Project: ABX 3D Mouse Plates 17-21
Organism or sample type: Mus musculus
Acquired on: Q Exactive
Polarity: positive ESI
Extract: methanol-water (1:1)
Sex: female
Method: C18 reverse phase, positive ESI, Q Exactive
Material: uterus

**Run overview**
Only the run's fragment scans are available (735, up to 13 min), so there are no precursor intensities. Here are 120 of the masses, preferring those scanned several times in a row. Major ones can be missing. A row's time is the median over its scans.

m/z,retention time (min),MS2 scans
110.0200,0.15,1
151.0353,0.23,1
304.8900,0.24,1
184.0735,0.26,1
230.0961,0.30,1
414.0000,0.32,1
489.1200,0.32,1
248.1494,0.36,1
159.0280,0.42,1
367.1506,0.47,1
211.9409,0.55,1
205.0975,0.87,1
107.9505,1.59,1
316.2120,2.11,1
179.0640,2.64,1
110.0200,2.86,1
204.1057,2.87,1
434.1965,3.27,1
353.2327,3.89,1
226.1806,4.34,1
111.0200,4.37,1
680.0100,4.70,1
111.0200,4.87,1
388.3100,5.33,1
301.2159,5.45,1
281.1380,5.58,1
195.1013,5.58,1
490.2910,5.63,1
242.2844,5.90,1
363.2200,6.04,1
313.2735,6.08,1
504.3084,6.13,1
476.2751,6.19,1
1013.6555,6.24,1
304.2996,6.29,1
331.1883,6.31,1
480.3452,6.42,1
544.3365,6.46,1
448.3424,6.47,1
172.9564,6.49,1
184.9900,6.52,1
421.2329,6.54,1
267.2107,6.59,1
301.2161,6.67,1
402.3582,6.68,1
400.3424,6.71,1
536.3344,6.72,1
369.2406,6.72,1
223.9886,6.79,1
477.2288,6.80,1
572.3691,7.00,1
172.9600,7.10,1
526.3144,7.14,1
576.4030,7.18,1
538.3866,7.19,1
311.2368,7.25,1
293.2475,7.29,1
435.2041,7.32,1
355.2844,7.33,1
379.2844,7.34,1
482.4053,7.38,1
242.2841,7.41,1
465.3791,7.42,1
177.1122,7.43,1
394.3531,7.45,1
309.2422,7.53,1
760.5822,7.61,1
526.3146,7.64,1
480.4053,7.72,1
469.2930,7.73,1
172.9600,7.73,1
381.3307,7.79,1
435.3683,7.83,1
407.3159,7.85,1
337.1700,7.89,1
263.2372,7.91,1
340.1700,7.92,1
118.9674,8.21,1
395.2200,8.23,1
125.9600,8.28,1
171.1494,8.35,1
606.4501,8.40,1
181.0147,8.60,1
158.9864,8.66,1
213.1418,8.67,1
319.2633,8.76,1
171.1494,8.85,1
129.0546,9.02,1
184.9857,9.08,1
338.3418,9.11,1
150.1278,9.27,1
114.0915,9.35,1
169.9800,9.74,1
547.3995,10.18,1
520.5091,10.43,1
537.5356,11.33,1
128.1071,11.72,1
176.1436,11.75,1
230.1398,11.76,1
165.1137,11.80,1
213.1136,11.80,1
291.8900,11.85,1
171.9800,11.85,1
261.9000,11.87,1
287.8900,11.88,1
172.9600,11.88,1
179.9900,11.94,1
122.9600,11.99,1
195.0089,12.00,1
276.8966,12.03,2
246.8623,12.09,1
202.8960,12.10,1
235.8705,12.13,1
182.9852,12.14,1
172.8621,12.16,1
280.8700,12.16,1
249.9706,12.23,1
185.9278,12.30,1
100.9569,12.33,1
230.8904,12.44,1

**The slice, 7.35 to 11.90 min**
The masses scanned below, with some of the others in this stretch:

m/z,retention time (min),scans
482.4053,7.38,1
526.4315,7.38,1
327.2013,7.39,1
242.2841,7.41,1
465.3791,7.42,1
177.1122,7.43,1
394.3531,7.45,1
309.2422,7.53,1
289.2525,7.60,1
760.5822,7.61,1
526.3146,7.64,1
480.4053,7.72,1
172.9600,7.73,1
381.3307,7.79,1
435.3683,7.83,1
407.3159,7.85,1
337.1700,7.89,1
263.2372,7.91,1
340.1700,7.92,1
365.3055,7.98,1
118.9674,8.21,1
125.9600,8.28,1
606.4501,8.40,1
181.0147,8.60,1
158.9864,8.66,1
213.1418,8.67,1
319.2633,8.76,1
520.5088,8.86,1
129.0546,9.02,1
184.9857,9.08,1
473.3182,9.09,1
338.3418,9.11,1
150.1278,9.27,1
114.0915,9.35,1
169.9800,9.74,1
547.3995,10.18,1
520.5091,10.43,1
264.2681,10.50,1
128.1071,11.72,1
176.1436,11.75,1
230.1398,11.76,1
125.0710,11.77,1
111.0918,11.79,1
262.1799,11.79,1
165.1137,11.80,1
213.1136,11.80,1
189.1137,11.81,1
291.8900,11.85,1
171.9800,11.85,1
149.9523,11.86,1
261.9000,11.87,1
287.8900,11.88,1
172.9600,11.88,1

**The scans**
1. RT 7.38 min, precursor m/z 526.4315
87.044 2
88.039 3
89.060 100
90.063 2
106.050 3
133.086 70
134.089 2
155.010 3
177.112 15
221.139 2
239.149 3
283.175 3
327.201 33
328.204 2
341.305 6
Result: Ion C27H60NO8+, likely [M+NH4]+ of C27H56O8; structure open. Likely class: Organooxygen compounds.
Peak assignments:
- 327.201 = C14H31O8+
Chance of each structure for C27H56O8 [M+NH4]+:
- CCCCCCCCCCCCCOCCOCCOCCOCCOCCOCCOCCO: 19%
- CCCCCCCCCCCC(C)OCCOCCOCCOCCOCCOCCOCCO (in silico): 10%
- none of these: 71%

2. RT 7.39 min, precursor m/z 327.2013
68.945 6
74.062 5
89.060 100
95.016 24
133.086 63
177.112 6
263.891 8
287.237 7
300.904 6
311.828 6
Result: Best structure, with high confidence: heptaethylene glycol, OCCOCCOCCOCCOCCOCCOCCO (C14H30O8, [M+H]+). Likely class: Organooxygen compounds.
Peak assignments:
- 89.060 = C4H9O2+ (*CCOCCO)
- 133.086 = C6H13O3+ (*CCOCCOCCO)
- 177.112 = C8H17O4+ (*CCOCCOCCOCCO)
Chance of each structure for C14H30O8 [M+H]+:
- heptaethylene glycol, OCCOCCOCCOCCOCCOCCOCCO: 95%
- none of these: 5%

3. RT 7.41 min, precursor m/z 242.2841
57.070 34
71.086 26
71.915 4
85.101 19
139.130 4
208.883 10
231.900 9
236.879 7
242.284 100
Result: The ion is C16H36N+. Likely class: Organonitrogen compounds.
Peak assignments:
- 57.070 = C4H9+
- 71.086 = C5H11+
- 85.101 = C6H13+
- 242.284 = precursor

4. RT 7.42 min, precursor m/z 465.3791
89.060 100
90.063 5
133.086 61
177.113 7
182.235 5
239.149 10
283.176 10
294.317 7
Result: Ion C25H53O7+, likely [M+H]+ of C25H52O7; structure open. Likely class: Organooxygen compounds.
Peak assignments:
- 239.149 = C10H23O6+
- 283.176 = C12H27O7+
Chance of each structure for C25H52O7 [M+H]+:
- CCCCCCCCCCCCCOCCOCCOCCOCCOCCOCCO: 18%
- CCCCCCCCCCCC(C)OCCOCCOCCOCCOCCOCCO (in silico): 9%
- none of these: 73%

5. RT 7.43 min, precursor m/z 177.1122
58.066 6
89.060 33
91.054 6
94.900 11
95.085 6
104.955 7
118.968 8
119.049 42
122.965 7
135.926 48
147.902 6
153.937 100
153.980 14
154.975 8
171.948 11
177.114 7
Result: The ion is C8H17O4+. May be an in-source fragment. Some main peaks are unassigned, so the spectrum may be mixed.

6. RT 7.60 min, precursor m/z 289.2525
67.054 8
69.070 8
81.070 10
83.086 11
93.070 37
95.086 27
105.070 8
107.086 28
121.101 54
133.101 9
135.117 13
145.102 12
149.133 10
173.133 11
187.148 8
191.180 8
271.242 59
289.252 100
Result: The ion is C20H33O+. Likely class: Fatty Acyls.
Peak assignments:
- 67.054 = C5H7+
- 69.070 = C5H9+
- 81.070 = C6H9+
- 83.086 = C6H11+
- 93.070 = C7H9+
- 95.086 = C7H11+
- 105.070 = C8H9+
- 107.086 = C8H11+
- 121.101 = C9H13+
- 133.101 = C10H13+
- 135.117 = C10H15+
- 145.102 = C11H13+
- 149.133 = C11H17+
- 173.133 = C13H17+
- 187.148 = C14H19+
- 191.180 = C14H23+ (C6H10O lost)
- 271.242 = C20H31+ (H2O lost)
- 289.252 = precursor

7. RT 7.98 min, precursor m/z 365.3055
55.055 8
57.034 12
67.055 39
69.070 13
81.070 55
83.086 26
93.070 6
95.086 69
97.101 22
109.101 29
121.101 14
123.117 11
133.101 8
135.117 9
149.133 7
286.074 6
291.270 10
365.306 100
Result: Ion formula probably C23H41O3+.
Peak assignments:
- 55.055 = C4H7+
- 57.034 = C3H5O+
- 67.055 = C5H7+
- 69.070 = C5H9+
- 81.070 = C6H9+
- 83.086 = C6H11+
- 93.070 = C7H9+
- 95.086 = C7H11+
- 97.101 = C7H13+
- 109.101 = C8H13+
- 121.101 = C9H13+
- 123.117 = C9H15+
- 133.101 = C10H13+
- 135.117 = C10H15+
- 149.133 = C11H17+
- 291.270 = C20H35O+ (C3H6O2 lost)
- 365.306 = precursor

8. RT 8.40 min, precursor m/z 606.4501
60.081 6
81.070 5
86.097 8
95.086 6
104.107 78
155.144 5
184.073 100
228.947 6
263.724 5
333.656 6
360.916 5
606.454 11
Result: Lipid: LPC 24:1 (C32H64NO7P, [M+H]+).
Peak assignments:
- 60.081 = C3H10N+
- 81.070 = C6H9+
- 86.097 = C5H12N+
- 95.086 = C7H11+
- 104.107 = C5H14NO+
- 155.144 = C10H19O+
- 184.073 = C5H15NO4P+
- 606.454 = precursor

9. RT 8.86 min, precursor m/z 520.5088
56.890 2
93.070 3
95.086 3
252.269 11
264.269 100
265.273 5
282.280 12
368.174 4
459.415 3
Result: The fragments point to ceramide: Cer 18:1;O2/16:0, C34H67NO3, [M+H-H2O]+.
Peak assignments:
- 252.269 = C17H34N+
- 264.269 = C18H34N+
- 282.280 = C18H36NO+

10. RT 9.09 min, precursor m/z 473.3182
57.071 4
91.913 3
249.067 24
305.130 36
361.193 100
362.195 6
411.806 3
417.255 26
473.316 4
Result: Ion C29H46O3P+, likely [M+H]+ of C29H45O3P; structure open. Likely class: Benzene and substituted derivatives.
Peak assignments:
- 57.071 = C4H9+
- 249.067 = C13H14O3P+
- 305.130 = C17H22O3P+
- 361.193 = C21H30O3P+
- 417.255 = C25H38O3P+ (C4H8 lost)
- 473.316 = precursor
Chance of each structure for C29H45O3P [M+H]+:
- CC(C)(C)c1ccc(OP(C)(=O)Oc2ccc(C(C)(C)C)cc2C(C)(C)C)c(C(C)(C)C)c1: 25%
- bis(2,4-ditert-butylphenyl) methyl phosphite, COP(Oc1ccc(C(C)(C)C)cc1C(C)(C)C)Oc1ccc(C(C)(C)C)cc1C(C)(C)C: 14%
- Cc1cc(C(C)(C)C)c(OP(O)Oc2ccc(C(C)(C)C)cc2C(C)(C)C)c(C(C)(C)C)c1: 11%
- none of these: 50%

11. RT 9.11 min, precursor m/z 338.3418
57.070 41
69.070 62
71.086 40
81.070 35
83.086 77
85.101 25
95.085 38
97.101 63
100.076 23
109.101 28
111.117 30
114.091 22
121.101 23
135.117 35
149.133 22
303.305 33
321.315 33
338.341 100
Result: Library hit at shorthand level: FA 22:1 amide | C22H43NO | [M+H]+. Class: fatty acid amide.
Peak assignments:
- 57.070 = C4H9+
- 69.070 = C5H9+
- 71.086 = C5H11+
- 81.070 = C6H9+
- 83.086 = C6H11+
- 85.101 = C6H13+
- 95.085 = C7H11+
- 97.101 = C7H13+
- 100.076 = C5H10NO+
- 109.101 = C8H13+
- 111.117 = C8H15+
- 114.091 = C6H12NO+
- 121.101 = C9H13+
- 135.117 = C10H15+
- 149.133 = C11H17+
- 303.305 = C22H39+ (H2O + NH3 lost)
- 321.315 = C22H41O+ (NH3 lost)
- 338.341 = precursor

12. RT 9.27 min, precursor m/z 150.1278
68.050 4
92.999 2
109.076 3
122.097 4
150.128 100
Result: The ion is C10H16N+.
Peak assignments:
- 68.050 = C4H6N+ (C6H10 lost)
- 122.097 = C8H12N+ (C2H4 lost)
- 150.128 = precursor

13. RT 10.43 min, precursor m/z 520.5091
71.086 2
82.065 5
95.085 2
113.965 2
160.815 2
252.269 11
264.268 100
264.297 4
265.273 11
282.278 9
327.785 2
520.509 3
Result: ceramide; Cer 18:1;O2/16:0; C34H67NO3; [M+H-H2O]+.
Peak assignments:
- 82.065 = C5H8N+
- 252.269 = C17H34N+
- 264.268 = C18H34N+
- 520.509 = precursor

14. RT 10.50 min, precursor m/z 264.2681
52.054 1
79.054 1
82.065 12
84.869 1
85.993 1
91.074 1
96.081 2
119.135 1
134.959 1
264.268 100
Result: Ion formula probably C18H34N+. A better scan would help confirm this.
Peak assignments:
- 79.054 = C6H7+
- 82.065 = C5H8N+
- 96.081 = C6H10N+
- 264.268 = precursor

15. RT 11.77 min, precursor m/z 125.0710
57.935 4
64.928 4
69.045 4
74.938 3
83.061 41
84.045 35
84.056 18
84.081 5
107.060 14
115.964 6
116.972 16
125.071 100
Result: The ion is C6H9N2O+.
Peak assignments:
- 69.045 = C3H5N2+ (C3H4O lost)
- 83.061 = C4H7N2+ (C2H2O lost)
- 84.045 = C4H6NO+ (C2H3N lost)
- 107.060 = C6H7N2+ (H2O lost)
- 125.071 = precursor

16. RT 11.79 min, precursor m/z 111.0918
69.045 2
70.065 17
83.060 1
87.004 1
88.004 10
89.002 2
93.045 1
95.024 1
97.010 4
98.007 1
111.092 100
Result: The ion is C6H11N2+.
Peak assignments:
- 69.045 = C3H5N2+ (C3H6 lost)
- 70.065 = C4H8N+ (C2H3N lost)
- 83.060 = C4H7N2+ (C2H4 lost)
- 111.092 = precursor

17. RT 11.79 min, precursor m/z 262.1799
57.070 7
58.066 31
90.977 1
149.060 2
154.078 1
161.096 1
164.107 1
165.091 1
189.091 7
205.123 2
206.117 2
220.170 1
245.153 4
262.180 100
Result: The ion is C16H24NO2+.
Peak assignments:
- 57.070 = C4H9+
- 58.066 = C3H8N+
- 149.060 = C9H9O2+
- 161.096 = C11H13O+
- 164.107 = C10H14NO+ (C6H10O lost)
- 165.091 = C10H13O2+ (C6H11N lost)
- 189.091 = C12H13O2+ (C4H11N lost)
- 205.123 = C13H17O2+ (C3H7N lost)
- 206.117 = C12H16NO2+ (C4H8 lost)
- 245.153 = C16H21O2+ (NH3 lost)
- 262.180 = precursor

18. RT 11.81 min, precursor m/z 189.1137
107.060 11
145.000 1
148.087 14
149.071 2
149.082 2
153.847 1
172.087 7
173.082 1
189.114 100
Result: The ion is C10H13N4+.
Peak assignments:
- 107.060 = C6H7N2+ (C4H6N2 lost)
- 148.087 = C8H10N3+ (C2H3N lost)
- 149.082 = C7H9N4+ (C3H4 lost)
- 172.087 = C10H10N3+ (NH3 lost)
- 173.082 = C9H9N4+ (CH4 lost)
- 189.114 = precursor

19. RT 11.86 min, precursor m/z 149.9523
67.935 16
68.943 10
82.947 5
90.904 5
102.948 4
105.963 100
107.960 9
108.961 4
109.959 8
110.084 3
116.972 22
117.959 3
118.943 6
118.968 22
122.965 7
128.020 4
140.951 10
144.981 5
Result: Reads as inorganic or metal-containing ion.

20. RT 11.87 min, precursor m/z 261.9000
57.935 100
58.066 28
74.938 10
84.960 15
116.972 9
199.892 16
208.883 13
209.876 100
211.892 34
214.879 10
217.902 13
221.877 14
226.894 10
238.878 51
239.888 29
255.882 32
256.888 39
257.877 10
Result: Reads as inorganic or metal-containing ion.

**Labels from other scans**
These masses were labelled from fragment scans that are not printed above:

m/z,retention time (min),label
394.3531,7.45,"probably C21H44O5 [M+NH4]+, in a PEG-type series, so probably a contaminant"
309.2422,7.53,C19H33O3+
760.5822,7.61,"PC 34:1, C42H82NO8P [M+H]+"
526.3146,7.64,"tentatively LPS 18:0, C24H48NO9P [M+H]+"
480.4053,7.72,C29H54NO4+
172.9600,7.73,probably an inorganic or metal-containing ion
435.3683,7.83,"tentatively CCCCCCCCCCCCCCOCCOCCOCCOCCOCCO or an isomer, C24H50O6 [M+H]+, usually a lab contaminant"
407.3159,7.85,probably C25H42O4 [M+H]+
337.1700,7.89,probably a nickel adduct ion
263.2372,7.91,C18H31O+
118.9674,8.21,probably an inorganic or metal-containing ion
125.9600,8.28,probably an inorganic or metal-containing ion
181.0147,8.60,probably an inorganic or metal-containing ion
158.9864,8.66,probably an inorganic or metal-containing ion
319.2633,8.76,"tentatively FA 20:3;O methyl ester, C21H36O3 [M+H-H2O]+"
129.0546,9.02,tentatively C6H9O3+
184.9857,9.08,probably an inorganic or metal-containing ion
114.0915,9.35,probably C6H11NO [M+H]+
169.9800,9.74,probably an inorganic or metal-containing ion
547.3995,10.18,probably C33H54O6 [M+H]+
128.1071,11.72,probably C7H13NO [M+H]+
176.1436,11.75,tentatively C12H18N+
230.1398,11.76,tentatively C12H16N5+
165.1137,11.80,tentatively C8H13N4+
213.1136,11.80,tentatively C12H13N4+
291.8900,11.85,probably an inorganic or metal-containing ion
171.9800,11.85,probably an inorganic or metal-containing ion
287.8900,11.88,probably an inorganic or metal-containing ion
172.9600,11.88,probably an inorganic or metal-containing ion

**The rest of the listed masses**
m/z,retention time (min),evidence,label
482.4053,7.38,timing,probably [M+NH4]+ of the molecule that gives 465.3791 (C25H52O7)
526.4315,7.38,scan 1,"probably C27H56O8 [M+NH4]+, in a PEG-type series, so probably a contaminant"
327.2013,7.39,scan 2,"heptaethylene glycol, C14H30O8 [M+H]+, usually a lab contaminant"
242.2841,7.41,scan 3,C16H36N+
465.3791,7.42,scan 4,probably C25H52O7 [M+H]+
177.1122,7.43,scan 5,probably C8H17O4+ (the spectrum may be mixed)
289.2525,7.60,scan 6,C20H33O+
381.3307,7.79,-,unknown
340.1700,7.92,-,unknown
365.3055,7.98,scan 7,tentatively C23H41O3+
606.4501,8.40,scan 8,"LPC 24:1, C32H64NO7P [M+H]+"
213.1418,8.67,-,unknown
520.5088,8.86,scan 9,"Cer 18:1;O2/16:0, C34H67NO3 [M+H-H2O]+"
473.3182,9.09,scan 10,probably C29H45O3P [M+H]+
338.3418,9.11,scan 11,"putatively FA 22:1 amide, C22H43NO [M+H]+, usually a lab contaminant"
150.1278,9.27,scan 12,C10H16N+
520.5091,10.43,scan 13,"Cer 18:1;O2/16:0, C34H67NO3 [M+H-H2O]+"
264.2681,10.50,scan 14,tentatively C18H34N+
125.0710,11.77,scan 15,C6H9N2O+
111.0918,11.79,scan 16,C6H11N2+
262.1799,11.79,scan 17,C16H24NO2+
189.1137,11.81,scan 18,C10H13N4+
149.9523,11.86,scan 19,probably an inorganic or metal-containing ion
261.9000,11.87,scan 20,probably an inorganic or metal-containing ion

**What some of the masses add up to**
- At 7.42 min, 2 masses probably come from one molecule, C25H52O7: 465.3791 [M+H]+ and 482.4053 [M+NH4]+.